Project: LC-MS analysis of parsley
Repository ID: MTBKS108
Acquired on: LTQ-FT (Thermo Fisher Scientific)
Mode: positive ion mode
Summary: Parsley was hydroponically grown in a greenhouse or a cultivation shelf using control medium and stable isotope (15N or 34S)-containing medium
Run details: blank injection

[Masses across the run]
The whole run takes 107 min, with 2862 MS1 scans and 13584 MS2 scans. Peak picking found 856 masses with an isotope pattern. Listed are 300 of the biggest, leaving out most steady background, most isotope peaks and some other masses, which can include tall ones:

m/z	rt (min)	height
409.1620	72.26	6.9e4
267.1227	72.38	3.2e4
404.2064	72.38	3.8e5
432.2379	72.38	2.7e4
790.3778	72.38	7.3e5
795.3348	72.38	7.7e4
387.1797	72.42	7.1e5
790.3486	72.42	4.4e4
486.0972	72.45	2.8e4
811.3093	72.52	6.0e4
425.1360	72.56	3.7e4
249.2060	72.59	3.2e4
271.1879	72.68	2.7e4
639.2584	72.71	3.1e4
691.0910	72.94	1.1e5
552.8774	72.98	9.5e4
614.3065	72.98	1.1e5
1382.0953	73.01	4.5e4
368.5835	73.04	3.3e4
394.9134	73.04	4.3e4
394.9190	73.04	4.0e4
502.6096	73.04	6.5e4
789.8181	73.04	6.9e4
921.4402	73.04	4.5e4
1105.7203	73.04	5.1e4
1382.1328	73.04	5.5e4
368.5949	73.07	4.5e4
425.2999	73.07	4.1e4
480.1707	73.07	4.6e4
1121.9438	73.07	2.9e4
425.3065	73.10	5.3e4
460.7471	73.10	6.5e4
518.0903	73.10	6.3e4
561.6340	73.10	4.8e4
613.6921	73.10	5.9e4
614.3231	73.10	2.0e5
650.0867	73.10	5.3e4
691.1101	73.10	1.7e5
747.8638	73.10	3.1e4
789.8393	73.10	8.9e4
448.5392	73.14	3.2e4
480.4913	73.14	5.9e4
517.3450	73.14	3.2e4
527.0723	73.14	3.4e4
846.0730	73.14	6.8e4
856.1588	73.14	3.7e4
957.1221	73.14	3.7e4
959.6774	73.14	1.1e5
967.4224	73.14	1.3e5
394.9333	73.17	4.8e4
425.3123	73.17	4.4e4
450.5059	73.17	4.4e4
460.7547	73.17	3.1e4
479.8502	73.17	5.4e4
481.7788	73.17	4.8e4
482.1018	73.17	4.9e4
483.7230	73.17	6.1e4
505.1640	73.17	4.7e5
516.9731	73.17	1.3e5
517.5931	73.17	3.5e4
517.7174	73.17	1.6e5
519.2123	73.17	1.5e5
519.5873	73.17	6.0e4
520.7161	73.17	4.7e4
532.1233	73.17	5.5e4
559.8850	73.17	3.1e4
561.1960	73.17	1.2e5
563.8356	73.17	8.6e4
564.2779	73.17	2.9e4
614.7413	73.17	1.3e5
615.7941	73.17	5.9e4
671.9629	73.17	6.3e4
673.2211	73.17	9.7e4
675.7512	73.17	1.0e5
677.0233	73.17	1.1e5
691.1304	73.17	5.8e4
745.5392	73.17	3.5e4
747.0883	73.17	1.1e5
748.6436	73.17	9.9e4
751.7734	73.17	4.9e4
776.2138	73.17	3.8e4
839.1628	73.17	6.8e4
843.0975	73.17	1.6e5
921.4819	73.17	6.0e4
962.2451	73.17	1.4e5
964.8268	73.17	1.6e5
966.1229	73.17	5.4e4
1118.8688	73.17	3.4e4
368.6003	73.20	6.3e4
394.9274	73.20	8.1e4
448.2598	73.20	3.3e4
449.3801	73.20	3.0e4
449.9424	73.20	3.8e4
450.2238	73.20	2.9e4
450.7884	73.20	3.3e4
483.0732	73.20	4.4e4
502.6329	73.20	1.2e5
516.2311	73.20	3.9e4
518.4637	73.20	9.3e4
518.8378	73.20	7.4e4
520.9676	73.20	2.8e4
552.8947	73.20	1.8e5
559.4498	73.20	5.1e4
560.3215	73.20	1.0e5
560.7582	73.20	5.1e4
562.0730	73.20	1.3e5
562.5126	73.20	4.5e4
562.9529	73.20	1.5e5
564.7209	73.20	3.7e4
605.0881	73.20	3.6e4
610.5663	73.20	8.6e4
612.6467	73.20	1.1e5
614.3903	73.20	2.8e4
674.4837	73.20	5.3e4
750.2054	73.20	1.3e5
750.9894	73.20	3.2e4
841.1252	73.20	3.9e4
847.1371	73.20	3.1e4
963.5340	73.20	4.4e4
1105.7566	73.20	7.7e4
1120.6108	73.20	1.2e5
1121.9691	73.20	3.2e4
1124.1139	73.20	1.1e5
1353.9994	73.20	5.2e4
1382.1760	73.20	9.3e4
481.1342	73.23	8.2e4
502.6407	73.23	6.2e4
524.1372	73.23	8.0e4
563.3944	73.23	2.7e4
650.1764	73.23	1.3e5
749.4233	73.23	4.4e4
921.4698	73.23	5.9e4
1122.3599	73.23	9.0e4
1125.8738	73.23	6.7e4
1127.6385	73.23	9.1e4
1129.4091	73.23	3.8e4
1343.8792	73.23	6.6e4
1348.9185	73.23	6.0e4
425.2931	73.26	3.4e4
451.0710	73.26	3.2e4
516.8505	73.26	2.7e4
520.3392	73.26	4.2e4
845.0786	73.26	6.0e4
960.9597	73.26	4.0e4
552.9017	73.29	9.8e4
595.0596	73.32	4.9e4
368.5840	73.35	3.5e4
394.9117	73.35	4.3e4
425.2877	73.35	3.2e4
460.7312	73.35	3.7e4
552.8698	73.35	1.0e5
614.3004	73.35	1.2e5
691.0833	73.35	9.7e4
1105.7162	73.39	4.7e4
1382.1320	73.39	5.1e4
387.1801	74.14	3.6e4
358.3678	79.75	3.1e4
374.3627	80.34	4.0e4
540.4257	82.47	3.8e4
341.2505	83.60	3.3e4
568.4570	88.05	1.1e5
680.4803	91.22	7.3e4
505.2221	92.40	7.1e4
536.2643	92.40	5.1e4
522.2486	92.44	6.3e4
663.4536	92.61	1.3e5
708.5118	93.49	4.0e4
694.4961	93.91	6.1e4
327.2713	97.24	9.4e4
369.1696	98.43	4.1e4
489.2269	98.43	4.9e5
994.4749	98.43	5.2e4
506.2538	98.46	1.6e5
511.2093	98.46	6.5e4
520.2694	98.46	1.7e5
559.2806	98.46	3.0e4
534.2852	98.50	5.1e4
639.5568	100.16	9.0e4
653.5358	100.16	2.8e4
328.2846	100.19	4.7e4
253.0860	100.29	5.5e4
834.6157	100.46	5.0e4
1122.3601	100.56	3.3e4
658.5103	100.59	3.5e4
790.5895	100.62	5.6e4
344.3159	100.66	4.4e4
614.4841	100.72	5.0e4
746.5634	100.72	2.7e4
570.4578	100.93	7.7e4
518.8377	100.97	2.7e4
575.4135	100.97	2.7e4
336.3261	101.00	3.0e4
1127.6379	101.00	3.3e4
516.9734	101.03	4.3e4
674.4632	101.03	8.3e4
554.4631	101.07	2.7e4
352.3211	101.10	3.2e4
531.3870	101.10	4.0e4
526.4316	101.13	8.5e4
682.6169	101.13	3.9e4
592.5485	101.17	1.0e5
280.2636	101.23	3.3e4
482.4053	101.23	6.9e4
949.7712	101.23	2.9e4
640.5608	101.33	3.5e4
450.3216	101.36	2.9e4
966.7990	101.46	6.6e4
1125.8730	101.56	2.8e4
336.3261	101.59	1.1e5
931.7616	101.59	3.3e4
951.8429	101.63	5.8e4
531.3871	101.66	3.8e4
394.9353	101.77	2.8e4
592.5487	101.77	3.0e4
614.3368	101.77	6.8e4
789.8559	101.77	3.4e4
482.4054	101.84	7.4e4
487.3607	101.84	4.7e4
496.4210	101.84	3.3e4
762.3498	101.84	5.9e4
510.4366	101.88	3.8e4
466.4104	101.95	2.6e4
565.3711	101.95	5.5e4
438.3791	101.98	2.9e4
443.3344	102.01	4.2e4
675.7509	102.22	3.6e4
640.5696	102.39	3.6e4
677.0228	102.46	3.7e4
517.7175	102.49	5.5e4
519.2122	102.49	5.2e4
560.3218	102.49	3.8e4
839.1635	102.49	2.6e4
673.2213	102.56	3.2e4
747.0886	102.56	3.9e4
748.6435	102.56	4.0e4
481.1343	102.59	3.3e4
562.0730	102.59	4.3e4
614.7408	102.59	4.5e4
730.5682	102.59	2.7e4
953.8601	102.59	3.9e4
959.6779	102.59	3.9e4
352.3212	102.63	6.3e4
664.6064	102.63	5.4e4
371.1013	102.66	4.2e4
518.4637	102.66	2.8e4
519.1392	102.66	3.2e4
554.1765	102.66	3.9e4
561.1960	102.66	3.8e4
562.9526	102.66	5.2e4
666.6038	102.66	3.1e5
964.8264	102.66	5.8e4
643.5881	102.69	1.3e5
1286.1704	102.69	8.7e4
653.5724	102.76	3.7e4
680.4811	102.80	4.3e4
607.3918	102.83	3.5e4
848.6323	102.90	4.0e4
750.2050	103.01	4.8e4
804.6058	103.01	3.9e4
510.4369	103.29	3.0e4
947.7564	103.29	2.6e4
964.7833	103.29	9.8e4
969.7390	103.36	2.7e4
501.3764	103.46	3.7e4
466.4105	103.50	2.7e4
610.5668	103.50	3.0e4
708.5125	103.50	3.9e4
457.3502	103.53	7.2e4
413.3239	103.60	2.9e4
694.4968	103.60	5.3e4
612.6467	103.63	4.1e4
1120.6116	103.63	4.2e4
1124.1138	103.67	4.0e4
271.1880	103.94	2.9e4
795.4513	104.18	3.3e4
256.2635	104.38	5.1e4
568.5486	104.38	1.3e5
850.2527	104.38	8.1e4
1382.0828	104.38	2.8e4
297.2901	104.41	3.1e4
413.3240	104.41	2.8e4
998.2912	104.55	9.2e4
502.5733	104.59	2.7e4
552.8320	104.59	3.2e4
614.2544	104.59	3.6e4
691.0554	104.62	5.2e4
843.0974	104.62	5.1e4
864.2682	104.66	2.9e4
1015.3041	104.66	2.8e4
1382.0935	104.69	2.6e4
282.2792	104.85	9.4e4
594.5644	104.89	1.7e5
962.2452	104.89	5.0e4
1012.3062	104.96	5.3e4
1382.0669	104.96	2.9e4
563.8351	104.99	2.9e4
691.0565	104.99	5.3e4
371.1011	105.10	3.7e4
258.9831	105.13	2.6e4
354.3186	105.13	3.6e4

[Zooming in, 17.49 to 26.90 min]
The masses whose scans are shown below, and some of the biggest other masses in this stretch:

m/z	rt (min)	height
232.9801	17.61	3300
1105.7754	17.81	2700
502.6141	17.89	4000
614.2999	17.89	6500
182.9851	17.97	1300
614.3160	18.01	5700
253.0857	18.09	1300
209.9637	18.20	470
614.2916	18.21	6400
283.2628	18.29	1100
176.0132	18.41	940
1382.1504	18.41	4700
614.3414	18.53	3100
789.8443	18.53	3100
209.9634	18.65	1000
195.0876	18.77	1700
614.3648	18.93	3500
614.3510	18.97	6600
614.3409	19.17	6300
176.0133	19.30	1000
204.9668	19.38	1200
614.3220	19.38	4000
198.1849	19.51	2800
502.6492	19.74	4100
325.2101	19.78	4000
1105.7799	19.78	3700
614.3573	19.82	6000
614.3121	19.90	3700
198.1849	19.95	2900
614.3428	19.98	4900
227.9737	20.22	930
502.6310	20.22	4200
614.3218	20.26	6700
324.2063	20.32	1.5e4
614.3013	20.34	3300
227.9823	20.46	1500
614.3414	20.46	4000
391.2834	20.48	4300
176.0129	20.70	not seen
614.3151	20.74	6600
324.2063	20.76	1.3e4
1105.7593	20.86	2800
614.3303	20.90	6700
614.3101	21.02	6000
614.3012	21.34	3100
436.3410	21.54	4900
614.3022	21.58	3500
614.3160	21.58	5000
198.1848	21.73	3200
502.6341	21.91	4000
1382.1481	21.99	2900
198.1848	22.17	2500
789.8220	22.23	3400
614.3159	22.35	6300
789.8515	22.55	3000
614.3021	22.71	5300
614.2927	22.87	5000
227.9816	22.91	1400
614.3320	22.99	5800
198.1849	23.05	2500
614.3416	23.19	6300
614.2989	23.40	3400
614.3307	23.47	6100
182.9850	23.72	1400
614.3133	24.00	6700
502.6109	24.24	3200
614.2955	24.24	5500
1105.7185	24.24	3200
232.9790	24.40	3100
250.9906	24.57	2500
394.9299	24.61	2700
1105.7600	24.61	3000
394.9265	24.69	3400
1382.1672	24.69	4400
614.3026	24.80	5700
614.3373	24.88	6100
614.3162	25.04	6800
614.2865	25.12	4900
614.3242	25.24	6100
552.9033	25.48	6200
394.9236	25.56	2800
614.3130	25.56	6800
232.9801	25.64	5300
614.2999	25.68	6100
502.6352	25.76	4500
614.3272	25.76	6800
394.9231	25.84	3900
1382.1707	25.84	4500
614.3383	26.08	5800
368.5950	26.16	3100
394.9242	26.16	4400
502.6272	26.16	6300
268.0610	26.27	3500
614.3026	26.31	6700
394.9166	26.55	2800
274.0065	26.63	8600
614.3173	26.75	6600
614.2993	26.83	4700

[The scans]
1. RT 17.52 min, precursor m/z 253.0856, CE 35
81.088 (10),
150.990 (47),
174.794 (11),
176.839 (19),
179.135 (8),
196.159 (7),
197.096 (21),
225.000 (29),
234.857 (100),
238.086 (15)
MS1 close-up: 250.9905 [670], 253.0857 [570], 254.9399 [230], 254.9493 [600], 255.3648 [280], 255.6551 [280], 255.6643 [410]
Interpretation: Best ion formula, uncertain: C16H13O3+. Much of the strong signal is not assigned to this ion.

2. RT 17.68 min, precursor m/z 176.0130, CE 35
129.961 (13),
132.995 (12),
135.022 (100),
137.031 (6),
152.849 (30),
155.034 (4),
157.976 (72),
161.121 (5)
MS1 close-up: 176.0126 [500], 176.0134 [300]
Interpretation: Reads as inorganic or metal-containing ion. A better scan would help confirm this. Estimated probability 0.78.

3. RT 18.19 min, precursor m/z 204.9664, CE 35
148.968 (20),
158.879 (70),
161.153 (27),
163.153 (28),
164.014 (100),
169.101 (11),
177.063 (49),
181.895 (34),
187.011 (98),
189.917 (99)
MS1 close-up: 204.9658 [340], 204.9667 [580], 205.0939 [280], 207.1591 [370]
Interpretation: Unassigned. The spectrum may be mixed.

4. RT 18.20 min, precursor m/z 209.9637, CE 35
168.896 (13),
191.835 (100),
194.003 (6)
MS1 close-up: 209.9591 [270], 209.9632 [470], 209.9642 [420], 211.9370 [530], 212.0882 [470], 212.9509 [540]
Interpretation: Reads as inorganic or metal-containing ion. Estimated probability 0.65. The spectrum may be mixed.

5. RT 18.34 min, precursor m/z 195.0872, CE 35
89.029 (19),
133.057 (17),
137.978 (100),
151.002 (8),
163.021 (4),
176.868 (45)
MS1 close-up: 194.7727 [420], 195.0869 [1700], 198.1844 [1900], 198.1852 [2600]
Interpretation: Best ion formula, uncertain: C8H11N4O2+. A better scan would help confirm this. Much of the strong signal is not assigned to this ion.

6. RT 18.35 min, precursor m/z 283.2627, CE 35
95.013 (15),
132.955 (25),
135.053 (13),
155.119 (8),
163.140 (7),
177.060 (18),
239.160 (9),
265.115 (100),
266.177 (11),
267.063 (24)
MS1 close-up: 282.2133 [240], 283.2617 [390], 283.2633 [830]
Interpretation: No annotation.

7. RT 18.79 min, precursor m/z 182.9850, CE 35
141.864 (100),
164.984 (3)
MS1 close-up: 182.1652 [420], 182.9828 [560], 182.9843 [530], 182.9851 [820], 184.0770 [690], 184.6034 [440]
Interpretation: Reads as inorganic or metal-containing ion. Estimated probability 0.65. The spectrum may be mixed.

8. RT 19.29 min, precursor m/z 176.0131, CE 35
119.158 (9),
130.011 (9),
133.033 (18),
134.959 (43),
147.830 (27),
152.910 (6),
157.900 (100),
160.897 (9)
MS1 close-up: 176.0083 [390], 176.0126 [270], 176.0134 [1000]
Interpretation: Reads as inorganic or metal-containing ion. Estimated probability 0.65.

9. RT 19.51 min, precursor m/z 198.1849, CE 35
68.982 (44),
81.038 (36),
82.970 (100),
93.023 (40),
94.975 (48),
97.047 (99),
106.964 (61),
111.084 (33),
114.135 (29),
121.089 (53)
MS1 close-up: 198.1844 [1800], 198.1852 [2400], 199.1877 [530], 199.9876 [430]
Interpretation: Best ion formula, uncertain: C12H24NO+. Much of the strong signal is not assigned to this ion.

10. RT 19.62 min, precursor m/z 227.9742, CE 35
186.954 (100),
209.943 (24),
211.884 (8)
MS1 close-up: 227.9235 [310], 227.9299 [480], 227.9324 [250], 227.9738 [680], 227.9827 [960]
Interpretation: Reads as inorganic or metal-containing ion. Estimated probability 0.65. The spectrum may be mixed.

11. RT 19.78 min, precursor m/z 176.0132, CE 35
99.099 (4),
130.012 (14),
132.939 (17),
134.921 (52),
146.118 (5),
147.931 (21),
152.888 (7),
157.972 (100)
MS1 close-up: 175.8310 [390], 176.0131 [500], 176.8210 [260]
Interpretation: Reads as inorganic or metal-containing ion. Estimated probability 0.65.

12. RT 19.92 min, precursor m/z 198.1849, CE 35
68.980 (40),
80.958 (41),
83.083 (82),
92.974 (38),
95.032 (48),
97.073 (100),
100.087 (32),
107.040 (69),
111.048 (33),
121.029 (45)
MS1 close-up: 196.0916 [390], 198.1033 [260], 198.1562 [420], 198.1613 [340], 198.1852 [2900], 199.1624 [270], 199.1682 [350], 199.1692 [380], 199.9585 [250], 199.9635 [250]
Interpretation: Best ion formula, uncertain: C12H24NO+. Much of the strong signal is not assigned to this ion.

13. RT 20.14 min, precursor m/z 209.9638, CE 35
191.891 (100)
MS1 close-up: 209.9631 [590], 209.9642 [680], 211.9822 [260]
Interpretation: Reads as inorganic or metal-containing ion. Estimated probability 0.65.

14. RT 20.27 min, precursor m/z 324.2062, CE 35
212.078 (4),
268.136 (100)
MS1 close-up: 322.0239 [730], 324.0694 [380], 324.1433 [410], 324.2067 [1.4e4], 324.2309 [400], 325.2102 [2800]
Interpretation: Best ion formula, uncertain: C20H26N3O+. A better scan would help confirm this. Much of the strong signal is not assigned to this ion.

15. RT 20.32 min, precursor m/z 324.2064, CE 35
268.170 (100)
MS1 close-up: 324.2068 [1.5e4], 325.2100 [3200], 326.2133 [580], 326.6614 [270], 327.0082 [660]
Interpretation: Best ion formula, uncertain: C20H26N3O+. A better scan would help confirm this. Estimated probability 0.88.
Peak formulas, by exact mass:
268.170 C18H22NO+ (loss of C2H4N2)

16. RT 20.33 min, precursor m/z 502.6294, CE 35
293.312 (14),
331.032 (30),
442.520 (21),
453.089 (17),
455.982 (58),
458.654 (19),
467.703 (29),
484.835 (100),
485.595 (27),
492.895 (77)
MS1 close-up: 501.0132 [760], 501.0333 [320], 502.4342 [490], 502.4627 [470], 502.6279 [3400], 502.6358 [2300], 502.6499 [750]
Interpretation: Reads as inorganic or metal-containing ion. Estimated probability 0.65. The spectrum may be mixed.

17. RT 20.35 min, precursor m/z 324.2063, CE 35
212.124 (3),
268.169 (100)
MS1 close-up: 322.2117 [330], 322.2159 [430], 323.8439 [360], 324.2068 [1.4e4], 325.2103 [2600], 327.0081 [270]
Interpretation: Best ion formula, uncertain: C20H26N3O+. A better scan would help confirm this. Estimated probability 0.88.
Peak formulas, by exact mass:
268.169 C18H22NO+ (loss of C2H4N2)

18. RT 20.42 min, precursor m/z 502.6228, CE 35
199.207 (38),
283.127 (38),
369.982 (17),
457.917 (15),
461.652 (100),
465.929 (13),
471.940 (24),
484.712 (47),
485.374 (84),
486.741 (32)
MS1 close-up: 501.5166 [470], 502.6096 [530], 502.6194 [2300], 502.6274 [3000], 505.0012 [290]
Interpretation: Reads as inorganic or metal-containing ion. Estimated probability 0.65.

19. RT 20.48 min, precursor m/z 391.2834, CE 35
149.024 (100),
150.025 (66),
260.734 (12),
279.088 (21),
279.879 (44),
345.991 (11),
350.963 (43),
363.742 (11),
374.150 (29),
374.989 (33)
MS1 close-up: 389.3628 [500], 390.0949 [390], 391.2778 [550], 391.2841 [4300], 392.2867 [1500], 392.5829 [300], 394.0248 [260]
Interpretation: Best ion formula, uncertain: C24H39O4+. Much of the strong signal is not assigned to this ion.

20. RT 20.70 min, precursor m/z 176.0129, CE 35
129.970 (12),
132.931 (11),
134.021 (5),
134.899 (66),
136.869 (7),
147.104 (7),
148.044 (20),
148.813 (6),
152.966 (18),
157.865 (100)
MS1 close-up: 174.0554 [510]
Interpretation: Reads as inorganic or metal-containing ion. Estimated probability 0.65.

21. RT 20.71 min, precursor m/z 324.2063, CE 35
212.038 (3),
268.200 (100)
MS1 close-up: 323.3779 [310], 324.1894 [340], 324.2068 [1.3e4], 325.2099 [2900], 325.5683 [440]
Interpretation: Best ion formula, uncertain: C20H26N3O+. A better scan would help confirm this. Much of the strong signal is not assigned to this ion.

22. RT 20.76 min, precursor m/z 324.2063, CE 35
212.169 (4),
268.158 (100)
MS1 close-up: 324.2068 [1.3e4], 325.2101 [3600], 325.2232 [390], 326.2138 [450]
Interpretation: Best ion formula, uncertain: C20H26N3O+. A better scan would help confirm this.

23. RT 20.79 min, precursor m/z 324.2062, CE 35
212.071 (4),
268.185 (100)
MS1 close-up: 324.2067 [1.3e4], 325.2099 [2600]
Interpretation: Best ion formula, uncertain: C20H26N3O+. A better scan would help confirm this.

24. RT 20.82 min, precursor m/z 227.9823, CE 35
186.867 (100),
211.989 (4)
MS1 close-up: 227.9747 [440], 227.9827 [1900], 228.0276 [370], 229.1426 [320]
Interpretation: Reads as inorganic or metal-containing ion. Estimated probability 0.65.

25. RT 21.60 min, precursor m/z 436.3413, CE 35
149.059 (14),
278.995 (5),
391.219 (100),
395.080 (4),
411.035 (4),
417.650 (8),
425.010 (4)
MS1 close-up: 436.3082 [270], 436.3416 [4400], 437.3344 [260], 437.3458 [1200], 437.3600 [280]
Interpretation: Best ion formula, uncertain: C26H46NO4+. Much of the strong signal is not assigned to this ion.

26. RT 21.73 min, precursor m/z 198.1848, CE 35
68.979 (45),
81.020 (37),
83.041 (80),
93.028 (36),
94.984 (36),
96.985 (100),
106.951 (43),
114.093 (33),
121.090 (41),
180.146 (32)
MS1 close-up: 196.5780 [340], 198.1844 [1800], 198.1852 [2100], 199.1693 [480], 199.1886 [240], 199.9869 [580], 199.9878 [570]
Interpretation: Best ion formula, uncertain: C12H24NO+. Much of the strong signal is not assigned to this ion.

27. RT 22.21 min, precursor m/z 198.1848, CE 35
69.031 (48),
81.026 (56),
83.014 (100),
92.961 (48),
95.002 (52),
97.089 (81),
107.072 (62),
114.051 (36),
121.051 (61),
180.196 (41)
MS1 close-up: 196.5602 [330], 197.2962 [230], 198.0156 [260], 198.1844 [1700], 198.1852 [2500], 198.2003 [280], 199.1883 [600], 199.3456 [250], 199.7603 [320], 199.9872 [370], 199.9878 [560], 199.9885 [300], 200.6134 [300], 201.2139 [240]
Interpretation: Best ion formula, uncertain: C12H24NO+. Much of the strong signal is not assigned to this ion.

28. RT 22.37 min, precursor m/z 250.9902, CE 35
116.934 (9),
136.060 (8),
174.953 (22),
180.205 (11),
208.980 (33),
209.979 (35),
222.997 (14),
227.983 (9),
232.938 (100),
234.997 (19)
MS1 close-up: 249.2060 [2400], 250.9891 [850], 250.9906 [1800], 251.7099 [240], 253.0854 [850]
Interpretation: Losses from the precursor: CO to 222.997, C2H2O to 208.980.

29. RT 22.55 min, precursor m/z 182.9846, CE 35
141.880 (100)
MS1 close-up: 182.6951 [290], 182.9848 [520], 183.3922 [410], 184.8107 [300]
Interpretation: Reads as inorganic or metal-containing ion. Estimated probability 0.65. The spectrum may be mixed.

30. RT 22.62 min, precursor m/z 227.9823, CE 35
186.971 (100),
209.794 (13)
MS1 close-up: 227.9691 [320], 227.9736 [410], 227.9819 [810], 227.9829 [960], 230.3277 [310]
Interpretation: Reads as inorganic or metal-containing ion. Estimated probability 0.65. The spectrum may be mixed.

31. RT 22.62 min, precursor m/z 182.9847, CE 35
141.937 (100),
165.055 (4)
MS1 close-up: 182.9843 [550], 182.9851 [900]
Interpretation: Reads as inorganic or metal-containing ion. Estimated probability 0.65.

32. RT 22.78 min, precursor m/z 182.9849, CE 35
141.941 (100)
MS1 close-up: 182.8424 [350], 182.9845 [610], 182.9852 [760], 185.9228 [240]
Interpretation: Reads as inorganic or metal-containing ion. Estimated probability 0.65. The spectrum may be mixed.

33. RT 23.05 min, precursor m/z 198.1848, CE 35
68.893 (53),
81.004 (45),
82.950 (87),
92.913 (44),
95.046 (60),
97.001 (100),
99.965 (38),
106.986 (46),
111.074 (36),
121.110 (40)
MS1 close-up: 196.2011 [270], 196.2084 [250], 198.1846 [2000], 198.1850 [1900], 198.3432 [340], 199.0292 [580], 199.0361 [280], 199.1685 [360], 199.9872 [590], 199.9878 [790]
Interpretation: Best ion formula, uncertain: C12H24NO+. Much of the strong signal is not assigned to this ion. The spectrum may be mixed.

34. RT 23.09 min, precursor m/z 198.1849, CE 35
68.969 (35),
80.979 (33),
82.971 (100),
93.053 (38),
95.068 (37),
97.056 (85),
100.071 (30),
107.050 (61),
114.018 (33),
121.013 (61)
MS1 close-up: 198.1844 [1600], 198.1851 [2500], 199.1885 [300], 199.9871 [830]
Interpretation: Best ion formula, uncertain: C12H24NO+. Much of the strong signal is not assigned to this ion.

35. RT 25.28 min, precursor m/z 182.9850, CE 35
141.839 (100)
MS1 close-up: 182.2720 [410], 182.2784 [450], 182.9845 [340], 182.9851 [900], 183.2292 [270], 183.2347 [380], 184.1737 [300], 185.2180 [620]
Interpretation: Reads as inorganic or metal-containing ion. Estimated probability 0.65. The spectrum may be mixed.

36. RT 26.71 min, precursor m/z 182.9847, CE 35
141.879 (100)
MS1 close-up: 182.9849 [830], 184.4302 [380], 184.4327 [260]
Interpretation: Reads as inorganic or metal-containing ion. Estimated probability 0.65.

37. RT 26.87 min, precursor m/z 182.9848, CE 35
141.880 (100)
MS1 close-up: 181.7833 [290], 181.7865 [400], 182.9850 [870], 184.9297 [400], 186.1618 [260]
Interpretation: Reads as inorganic or metal-containing ion. Estimated probability 0.65.

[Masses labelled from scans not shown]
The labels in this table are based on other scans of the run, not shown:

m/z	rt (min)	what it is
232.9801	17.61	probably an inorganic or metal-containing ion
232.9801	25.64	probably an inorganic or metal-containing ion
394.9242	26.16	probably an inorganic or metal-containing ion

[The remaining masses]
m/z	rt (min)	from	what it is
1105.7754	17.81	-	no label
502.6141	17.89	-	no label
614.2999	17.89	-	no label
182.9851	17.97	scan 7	probably an inorganic or metal-containing ion
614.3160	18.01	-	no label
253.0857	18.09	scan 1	tentatively C16H13O3+ (the spectrum may be mixed)
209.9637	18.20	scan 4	probably an inorganic or metal-containing ion
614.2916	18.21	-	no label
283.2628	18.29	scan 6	no label
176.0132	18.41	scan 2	probably an inorganic or metal-containing ion
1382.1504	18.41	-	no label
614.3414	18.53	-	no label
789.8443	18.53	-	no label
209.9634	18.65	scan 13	probably an inorganic or metal-containing ion
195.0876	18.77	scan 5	tentatively C8H11N4O2+ (the spectrum may be mixed)
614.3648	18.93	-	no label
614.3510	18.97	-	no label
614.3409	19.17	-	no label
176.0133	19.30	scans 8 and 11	probably an inorganic or metal-containing ion
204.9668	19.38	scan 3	no label
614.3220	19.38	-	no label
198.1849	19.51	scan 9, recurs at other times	tentatively C12H24NO+ (the spectrum may be mixed) (perhaps background, or a peak's tail)
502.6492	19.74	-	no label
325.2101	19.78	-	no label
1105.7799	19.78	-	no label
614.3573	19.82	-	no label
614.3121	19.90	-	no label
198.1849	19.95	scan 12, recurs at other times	tentatively C12H24NO+ (the spectrum may be mixed) (perhaps background, or a peak's tail)
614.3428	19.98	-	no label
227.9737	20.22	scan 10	probably an inorganic or metal-containing ion
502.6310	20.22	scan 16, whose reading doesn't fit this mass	no label
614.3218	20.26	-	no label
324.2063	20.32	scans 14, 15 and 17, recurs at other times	tentatively C20H26N3O+ (the spectrum may be mixed) (perhaps background, or a peak's tail)
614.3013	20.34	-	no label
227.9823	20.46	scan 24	probably an inorganic or metal-containing ion
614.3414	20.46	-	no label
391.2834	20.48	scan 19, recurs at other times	tentatively C24H39O4+ (the spectrum may be mixed) (perhaps background, or a peak's tail)
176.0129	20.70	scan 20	probably an inorganic or metal-containing ion (not in the survey scan, so doubtful)
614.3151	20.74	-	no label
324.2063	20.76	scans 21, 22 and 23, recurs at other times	tentatively C20H26N3O+ (the spectrum may be mixed) (perhaps background, or a peak's tail)
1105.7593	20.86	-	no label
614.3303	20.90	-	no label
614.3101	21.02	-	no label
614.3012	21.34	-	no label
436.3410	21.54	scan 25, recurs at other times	tentatively C26H46NO4+ (the spectrum may be mixed) (perhaps background, or a peak's tail)
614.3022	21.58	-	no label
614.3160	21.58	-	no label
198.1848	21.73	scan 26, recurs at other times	tentatively C12H24NO+ (the spectrum may be mixed) (perhaps background, or a peak's tail)
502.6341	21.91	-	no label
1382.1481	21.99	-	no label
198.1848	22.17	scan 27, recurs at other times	tentatively C12H24NO+ (the spectrum may be mixed) (perhaps background, or a peak's tail)
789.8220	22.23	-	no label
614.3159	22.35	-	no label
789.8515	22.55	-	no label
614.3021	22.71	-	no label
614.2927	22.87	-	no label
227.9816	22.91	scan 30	probably an inorganic or metal-containing ion
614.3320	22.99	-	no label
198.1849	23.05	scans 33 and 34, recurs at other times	tentatively C12H24NO+ (the spectrum may be mixed) (perhaps background, or a peak's tail)
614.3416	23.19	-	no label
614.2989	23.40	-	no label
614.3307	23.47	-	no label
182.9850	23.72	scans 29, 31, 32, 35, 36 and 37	probably an inorganic or metal-containing ion
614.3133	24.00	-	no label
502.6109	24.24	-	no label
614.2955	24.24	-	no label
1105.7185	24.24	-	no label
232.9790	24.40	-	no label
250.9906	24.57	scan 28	no label
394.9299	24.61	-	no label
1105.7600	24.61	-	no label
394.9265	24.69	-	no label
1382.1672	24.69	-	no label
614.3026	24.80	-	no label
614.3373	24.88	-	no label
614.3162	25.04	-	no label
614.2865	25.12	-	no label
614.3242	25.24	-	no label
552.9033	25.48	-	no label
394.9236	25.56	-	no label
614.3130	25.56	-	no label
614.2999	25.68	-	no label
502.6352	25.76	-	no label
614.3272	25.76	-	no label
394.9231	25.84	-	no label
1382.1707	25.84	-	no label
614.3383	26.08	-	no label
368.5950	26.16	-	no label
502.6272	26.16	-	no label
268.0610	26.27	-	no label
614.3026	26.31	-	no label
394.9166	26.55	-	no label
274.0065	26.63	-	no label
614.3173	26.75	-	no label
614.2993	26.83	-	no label